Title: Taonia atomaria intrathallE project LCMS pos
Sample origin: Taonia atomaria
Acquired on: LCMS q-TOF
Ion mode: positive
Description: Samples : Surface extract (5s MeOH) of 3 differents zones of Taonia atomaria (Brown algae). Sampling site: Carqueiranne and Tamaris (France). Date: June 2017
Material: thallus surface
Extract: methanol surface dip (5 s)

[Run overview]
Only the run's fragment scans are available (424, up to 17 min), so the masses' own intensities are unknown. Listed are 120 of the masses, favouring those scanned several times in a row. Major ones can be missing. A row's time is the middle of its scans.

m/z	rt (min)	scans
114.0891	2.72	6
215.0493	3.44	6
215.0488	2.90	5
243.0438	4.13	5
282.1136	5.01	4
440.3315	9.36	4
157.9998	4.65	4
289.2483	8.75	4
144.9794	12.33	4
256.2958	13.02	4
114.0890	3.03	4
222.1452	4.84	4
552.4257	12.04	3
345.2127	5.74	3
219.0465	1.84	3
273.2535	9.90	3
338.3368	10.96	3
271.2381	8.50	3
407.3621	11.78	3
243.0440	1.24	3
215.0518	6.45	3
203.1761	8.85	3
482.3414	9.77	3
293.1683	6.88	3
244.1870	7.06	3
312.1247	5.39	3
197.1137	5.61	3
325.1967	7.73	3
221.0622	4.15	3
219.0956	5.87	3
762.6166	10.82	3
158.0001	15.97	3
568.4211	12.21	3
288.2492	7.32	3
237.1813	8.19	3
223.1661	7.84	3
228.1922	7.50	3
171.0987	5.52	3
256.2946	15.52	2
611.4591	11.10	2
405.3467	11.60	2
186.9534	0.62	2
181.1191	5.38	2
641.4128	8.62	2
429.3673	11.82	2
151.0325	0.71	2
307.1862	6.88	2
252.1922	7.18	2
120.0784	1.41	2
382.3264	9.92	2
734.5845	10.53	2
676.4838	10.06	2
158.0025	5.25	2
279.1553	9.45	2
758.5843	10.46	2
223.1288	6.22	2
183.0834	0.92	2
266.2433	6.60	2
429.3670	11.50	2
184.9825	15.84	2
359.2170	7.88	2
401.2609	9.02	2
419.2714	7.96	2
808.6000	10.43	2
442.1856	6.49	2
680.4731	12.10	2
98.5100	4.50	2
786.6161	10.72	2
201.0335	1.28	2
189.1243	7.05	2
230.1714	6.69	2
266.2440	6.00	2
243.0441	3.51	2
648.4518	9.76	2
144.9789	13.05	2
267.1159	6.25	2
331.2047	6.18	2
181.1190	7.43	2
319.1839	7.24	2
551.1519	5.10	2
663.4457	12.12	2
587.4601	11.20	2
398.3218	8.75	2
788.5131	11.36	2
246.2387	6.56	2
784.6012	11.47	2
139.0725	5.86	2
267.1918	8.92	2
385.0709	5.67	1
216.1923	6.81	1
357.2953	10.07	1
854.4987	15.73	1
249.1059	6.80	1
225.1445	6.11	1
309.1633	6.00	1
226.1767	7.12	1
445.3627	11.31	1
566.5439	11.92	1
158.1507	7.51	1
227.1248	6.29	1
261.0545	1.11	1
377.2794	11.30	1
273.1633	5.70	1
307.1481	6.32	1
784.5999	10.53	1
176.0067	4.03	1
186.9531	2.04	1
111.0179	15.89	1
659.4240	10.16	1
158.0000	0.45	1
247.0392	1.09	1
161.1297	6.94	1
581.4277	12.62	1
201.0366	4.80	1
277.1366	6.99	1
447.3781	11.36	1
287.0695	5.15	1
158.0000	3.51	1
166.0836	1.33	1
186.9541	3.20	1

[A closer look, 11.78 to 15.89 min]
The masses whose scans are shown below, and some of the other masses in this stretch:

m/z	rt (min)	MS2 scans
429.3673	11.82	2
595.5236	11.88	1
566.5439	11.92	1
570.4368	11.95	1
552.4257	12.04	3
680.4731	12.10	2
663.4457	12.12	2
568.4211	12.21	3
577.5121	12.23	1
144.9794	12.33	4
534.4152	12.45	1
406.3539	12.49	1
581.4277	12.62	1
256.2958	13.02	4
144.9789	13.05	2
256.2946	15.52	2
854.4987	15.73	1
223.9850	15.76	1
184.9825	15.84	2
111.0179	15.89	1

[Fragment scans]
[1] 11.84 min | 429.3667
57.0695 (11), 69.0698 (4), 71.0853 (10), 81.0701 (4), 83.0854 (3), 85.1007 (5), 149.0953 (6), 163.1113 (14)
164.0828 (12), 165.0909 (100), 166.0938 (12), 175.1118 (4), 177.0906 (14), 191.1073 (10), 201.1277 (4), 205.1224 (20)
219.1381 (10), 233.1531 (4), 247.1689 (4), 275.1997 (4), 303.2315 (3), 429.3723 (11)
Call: Tentative composition C29H49O2+. A better scan would help confirm this.
Peak assignments: 57.0695 C4H9+; 71.0853 C5H11+; 81.0701 C6H9+; 85.1007 C6H13+; 149.0953 C10H13O+; 163.1113 C11H15O+; 164.0828 C10H12O2+•; 165.0909 C10H13O2+; 175.1118 C12H15O+; 177.0906 C11H13O2+; 191.1073 C12H15O2+; 205.1224 C13H17O2+; 219.1381 C14H19O2+; 275.1997 C18H27O2+; 429.3723 C29H49O2+ (precursor)
Chance of each structure: Cc1c(C)c2c(c(C)c1O)C=CC(C)(CCCC(C)CCCC(C)CCCC(C)C)O2 as [M+H]+, p=0.10; Tocopherylquinone, CC1=C(C)C(=O)C(CCC(C)(O)CCCC(C)CCCC(C)CCCC(C)C)=C(C)C1=O as [M+H-H2O]+, p=0.07; Cc1c(C)c2c(c(C)c1O)CCC(C)(CCCC(C)CCCC(C)CCCC(C)(C)O)O2 as [M+H-H2O]+, p=0.03; 13-hydroxy-alpha-tocopherol, Cc1c(C)c2c(c(C)c1O)CCC(C)(CCCC(C)CCCC(C)CCCC(C)CO)O2 as [M+H-H2O]+, p=0.03; other, p=0.77

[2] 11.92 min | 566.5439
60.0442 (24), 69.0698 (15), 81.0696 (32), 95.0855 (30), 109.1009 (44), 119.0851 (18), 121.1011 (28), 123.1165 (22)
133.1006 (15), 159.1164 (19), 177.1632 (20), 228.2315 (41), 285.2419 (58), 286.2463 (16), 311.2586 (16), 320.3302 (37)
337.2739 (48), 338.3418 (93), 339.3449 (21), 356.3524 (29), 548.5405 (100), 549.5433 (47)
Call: A weak lead: Cer 36:1;O2, C36H71NO3, [M+H]+.
Peak assignments: 60.0442 C2H6NO+; 69.0698 C5H9+; 81.0696 C6H9+; 95.0855 C7H11+; 109.1009 C8H13+; 119.0851 C9H11+; 123.1165 C9H15+; 133.1006 C10H13+; 159.1164 C12H15+; 177.1632 C13H21+; 228.2315 C14H30NO+; 285.2419 C17H33O3+; 311.2586 C19H35O3+; 320.3302 C22H42N+; 338.3418 C22H44NO+; 356.3524 C22H46NO2+; 548.5405 C36H70NO2+ (H2O lost)

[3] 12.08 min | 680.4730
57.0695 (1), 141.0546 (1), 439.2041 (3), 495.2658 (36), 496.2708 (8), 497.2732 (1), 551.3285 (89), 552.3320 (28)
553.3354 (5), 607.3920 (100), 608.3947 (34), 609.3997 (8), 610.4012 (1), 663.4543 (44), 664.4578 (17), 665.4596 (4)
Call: [M+NH4]+ of C42H63O4P, probably Tris(2,4-di-tert-butylphenyl)phosphate, CC(C)(C)c1ccc(OP(=O)(Oc2ccc(C(C)(C)C)cc2C(C)(C)C)Oc2ccc(C(C)(C)C)cc2C(C)(C)C)c(C(C)(C)C)c1. Likely class: Organic phosphoric acids and derivatives.
Peak assignments: 495.2658 C30H40O4P+; 551.3285 C34H48O4P+; 607.3920 C38H56O4P+ (C4H11N lost); 663.4543 C42H64O4P+ (NH3 lost)
Chance of each structure for C42H63O4P [M+NH4]+: Tris(2,4-di-tert-butylphenyl)phosphate, CC(C)(C)c1ccc(OP(=O)(Oc2ccc(C(C)(C)C)cc2C(C)(C)C)Oc2ccc(C(C)(C)C)cc2C(C)(C)C)c(C(C)(C)C)c1, p=0.80; other, p=0.20

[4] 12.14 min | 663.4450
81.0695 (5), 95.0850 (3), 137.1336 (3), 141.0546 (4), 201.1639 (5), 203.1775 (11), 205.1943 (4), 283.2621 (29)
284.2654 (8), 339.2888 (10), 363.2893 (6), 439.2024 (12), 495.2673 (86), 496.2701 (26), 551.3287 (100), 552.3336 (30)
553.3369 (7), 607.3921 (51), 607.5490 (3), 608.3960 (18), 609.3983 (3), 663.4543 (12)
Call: Comes out with scan 3, and together they fit one molecule, C42H63O4P, as [M+NH4]+ there and [M+H]+ here. [M+H]+ of C42H63O4P, probably Tris(2,4-di-tert-butylphenyl)phosphate, CC(C)(C)c1ccc(OP(=O)(Oc2ccc(C(C)(C)C)cc2C(C)(C)C)Oc2ccc(C(C)(C)C)cc2C(C)(C)C)c(C(C)(C)C)c1. Likely class: Organic phosphoric acids and derivatives.
Peak assignments: 81.0695 C6H9+; 201.1639 C15H21+; 205.1943 C15H25+; 439.2024 C26H32O4P+; 495.2673 C30H40O4P+; 551.3287 C34H48O4P+; 607.3921 C38H56O4P+ (C4H8 lost); 663.4543 C42H64O4P+ (precursor)
Chance of each structure for C42H63O4P [M+H]+: Tris(2,4-di-tert-butylphenyl)phosphate, CC(C)(C)c1ccc(OP(=O)(Oc2ccc(C(C)(C)C)cc2C(C)(C)C)Oc2ccc(C(C)(C)C)cc2C(C)(C)C)c(C(C)(C)C)c1, p=0.80; other, p=0.20

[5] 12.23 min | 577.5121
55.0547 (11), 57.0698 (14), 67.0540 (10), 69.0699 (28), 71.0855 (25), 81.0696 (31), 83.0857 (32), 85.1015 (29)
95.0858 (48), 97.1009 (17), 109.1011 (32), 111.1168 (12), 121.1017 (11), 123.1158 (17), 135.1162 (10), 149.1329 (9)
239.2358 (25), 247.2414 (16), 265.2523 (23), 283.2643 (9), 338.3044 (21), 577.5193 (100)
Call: Tentative composition C37H69O4+.
Peak assignments: 55.0547 C4H7+; 57.0698 C4H9+; 67.0540 C5H7+; 69.0699 C5H9+; 71.0855 C5H11+; 81.0696 C6H9+; 83.0857 C6H11+; 85.1015 C6H13+; 95.0858 C7H11+; 97.1009 C7H13+; 109.1011 C8H13+; 111.1168 C8H15+; 135.1162 C10H15+; 149.1329 C11H17+; 247.2414 C18H31+; 265.2523 C18H33O+; 577.5193 C37H69O4+ (precursor)

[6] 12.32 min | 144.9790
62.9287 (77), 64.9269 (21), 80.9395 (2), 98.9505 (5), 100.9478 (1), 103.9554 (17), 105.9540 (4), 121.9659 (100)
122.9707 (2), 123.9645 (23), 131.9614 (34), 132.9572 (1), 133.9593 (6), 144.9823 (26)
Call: Reads as inorganic or metal-containing ion.

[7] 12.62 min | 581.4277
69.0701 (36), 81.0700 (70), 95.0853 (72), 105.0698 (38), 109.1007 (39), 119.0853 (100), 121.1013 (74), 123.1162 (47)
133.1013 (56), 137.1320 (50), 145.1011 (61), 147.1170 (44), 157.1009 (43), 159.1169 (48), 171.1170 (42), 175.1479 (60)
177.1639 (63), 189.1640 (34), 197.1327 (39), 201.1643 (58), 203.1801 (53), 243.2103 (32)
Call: C41H57O2+; most likely C41H56O2 as [M+H]+. No structure assigned.
Peak assignments: 69.0701 C5H9+; 81.0700 C6H9+; 95.0853 C7H11+; 105.0698 C8H9+; 109.1007 C8H13+; 119.0853 C9H11+; 123.1162 C9H15+; 133.1013 C10H13+; 137.1320 C10H17+; 145.1011 C11H13+; 147.1170 C11H15+; 157.1009 C12H13+; 159.1169 C12H15+; 171.1170 C13H15+; 175.1479 C13H19+; 177.1639 C13H21+; 189.1640 C14H21+; 197.1327 C15H17+; 201.1643 C15H21+; 203.1801 C15H23+; 243.2103 C18H27+

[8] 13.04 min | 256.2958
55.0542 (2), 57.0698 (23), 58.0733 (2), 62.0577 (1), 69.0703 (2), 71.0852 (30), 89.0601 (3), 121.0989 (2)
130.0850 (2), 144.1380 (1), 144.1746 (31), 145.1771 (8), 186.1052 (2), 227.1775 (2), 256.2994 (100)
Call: Tentative composition C17H38N+.
Peak assignments: 55.0542 C4H7+; 57.0698 C4H9+; 69.0703 C5H9+; 71.0852 C5H11+; 144.1746 C9H22N+; 256.2994 C17H38N+ (precursor)

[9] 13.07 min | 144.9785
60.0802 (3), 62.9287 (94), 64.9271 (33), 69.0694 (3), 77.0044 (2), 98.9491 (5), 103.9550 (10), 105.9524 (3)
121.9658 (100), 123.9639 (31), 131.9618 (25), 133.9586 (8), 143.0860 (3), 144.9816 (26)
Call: Reads as inorganic or metal-containing ion.

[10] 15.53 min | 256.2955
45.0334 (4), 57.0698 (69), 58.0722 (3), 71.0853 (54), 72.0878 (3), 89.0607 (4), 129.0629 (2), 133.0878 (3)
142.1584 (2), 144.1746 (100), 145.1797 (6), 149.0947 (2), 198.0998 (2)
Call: Tentative composition C17H38N+.
Peak assignments: 57.0698 C4H9+; 71.0853 C5H11+; 144.1746 C9H22N+

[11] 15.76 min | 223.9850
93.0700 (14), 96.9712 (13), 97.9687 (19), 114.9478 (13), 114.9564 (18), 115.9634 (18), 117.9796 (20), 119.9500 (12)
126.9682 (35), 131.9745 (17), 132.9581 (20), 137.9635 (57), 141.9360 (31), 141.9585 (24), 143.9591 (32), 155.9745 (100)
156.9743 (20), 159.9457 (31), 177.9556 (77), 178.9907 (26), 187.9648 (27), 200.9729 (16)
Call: Reads as inorganic or metal-containing ion.

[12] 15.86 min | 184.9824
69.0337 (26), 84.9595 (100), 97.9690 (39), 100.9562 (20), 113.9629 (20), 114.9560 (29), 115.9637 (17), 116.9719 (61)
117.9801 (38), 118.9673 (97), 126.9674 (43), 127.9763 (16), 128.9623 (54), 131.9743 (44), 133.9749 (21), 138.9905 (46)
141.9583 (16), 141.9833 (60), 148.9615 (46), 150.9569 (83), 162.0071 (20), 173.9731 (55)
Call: Reads as inorganic or metal-containing ion.

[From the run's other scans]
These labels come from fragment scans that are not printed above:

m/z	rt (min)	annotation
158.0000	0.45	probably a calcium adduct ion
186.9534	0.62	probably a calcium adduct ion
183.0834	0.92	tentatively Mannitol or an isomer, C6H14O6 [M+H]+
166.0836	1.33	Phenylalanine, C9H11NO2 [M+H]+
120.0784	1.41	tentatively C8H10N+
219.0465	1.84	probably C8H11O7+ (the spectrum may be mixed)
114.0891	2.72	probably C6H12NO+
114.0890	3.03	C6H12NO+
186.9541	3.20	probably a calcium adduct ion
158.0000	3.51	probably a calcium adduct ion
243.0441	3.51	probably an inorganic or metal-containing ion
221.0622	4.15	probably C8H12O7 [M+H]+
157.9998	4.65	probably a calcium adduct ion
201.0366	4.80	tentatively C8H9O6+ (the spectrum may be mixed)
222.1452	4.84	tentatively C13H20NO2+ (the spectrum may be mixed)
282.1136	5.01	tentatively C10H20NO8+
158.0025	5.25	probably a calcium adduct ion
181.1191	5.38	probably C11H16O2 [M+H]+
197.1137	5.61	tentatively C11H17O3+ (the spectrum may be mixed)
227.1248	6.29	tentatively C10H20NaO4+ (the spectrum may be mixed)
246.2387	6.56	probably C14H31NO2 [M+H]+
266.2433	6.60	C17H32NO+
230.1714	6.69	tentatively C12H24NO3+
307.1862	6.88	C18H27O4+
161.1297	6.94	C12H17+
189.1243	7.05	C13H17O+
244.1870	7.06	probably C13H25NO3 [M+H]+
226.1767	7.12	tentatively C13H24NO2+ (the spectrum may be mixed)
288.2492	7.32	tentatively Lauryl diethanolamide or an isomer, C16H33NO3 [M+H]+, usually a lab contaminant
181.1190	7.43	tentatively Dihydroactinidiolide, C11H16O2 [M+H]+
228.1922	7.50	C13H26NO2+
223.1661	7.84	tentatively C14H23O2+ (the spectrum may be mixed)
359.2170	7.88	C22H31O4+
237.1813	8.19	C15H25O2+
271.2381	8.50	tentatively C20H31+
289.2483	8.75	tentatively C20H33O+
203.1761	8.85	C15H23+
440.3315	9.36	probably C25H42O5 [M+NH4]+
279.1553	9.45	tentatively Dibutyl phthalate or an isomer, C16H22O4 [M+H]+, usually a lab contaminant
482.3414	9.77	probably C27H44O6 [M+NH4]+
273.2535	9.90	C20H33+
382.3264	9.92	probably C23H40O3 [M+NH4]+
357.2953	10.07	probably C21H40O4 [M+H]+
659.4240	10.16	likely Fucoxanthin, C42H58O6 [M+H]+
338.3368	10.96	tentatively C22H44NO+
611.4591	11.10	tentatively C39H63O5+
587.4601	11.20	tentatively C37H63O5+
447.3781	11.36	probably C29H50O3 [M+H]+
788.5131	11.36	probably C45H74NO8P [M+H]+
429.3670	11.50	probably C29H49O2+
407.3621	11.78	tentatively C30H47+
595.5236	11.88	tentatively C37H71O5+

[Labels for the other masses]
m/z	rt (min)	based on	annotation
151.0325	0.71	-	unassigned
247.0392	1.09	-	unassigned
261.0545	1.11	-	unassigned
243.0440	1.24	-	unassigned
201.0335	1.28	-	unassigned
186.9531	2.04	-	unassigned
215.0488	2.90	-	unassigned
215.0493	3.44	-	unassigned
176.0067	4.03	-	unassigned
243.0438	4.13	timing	probably [M+Na]+ of the molecule that gives 221.0622 (C8H12O7)
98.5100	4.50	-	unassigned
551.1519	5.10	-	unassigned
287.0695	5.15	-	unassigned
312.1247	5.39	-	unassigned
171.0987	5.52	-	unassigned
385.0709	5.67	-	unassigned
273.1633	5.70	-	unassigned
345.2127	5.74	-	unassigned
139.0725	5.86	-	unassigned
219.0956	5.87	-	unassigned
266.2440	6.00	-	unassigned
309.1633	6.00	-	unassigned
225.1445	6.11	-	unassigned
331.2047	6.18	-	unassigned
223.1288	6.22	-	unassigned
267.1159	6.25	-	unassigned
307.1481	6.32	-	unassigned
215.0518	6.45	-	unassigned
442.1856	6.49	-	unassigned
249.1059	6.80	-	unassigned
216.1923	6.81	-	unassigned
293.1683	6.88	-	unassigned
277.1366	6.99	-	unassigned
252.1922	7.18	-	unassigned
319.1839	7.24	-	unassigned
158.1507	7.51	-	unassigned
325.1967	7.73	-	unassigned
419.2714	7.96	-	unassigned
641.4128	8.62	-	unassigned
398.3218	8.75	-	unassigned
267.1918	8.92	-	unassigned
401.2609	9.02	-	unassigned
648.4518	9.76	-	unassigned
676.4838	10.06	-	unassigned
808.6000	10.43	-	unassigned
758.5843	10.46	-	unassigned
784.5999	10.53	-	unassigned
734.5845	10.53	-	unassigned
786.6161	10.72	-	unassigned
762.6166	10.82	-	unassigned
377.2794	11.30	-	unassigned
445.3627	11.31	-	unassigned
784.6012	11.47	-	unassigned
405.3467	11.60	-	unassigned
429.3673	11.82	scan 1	tentatively C29H49O2+
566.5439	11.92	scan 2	tentatively Cer 36:1;O2, C36H71NO3 [M+H]+
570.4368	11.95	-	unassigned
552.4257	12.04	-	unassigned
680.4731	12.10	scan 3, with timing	probably [M+NH4]+ of the molecule that gives 663.4457 (likely Tris(2,4-di-tert-butylphenyl)phosphate), usually a lab contaminant
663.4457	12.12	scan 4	likely Tris(2,4-di-tert-butylphenyl)phosphate, C42H63O4P [M+H]+, usually a lab contaminant
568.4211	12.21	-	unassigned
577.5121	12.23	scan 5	tentatively C37H69O4+
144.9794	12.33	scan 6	probably an inorganic or metal-containing ion
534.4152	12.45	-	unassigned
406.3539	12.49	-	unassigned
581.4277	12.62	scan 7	probably C41H56O2 [M+H]+
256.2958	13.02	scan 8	tentatively C17H38N+
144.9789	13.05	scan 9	probably an inorganic or metal-containing ion
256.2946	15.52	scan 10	tentatively C17H38N+
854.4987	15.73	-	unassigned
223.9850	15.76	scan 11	probably an inorganic or metal-containing ion
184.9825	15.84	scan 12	probably an inorganic or metal-containing ion
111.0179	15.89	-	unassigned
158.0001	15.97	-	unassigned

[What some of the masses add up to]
- At 4.15 min, 2 masses probably come from one molecule, C8H12O7: 221.0622 [M+H]+ and 243.0438 [M+Na]+.
- At 12.12 min, 2 masses probably come from one molecule, likely Tris(2,4-di-tert-butylphenyl)phosphate (C42H63O4P), usually a lab contaminant: 663.4457 [M+H]+ and 680.4731 [M+NH4]+.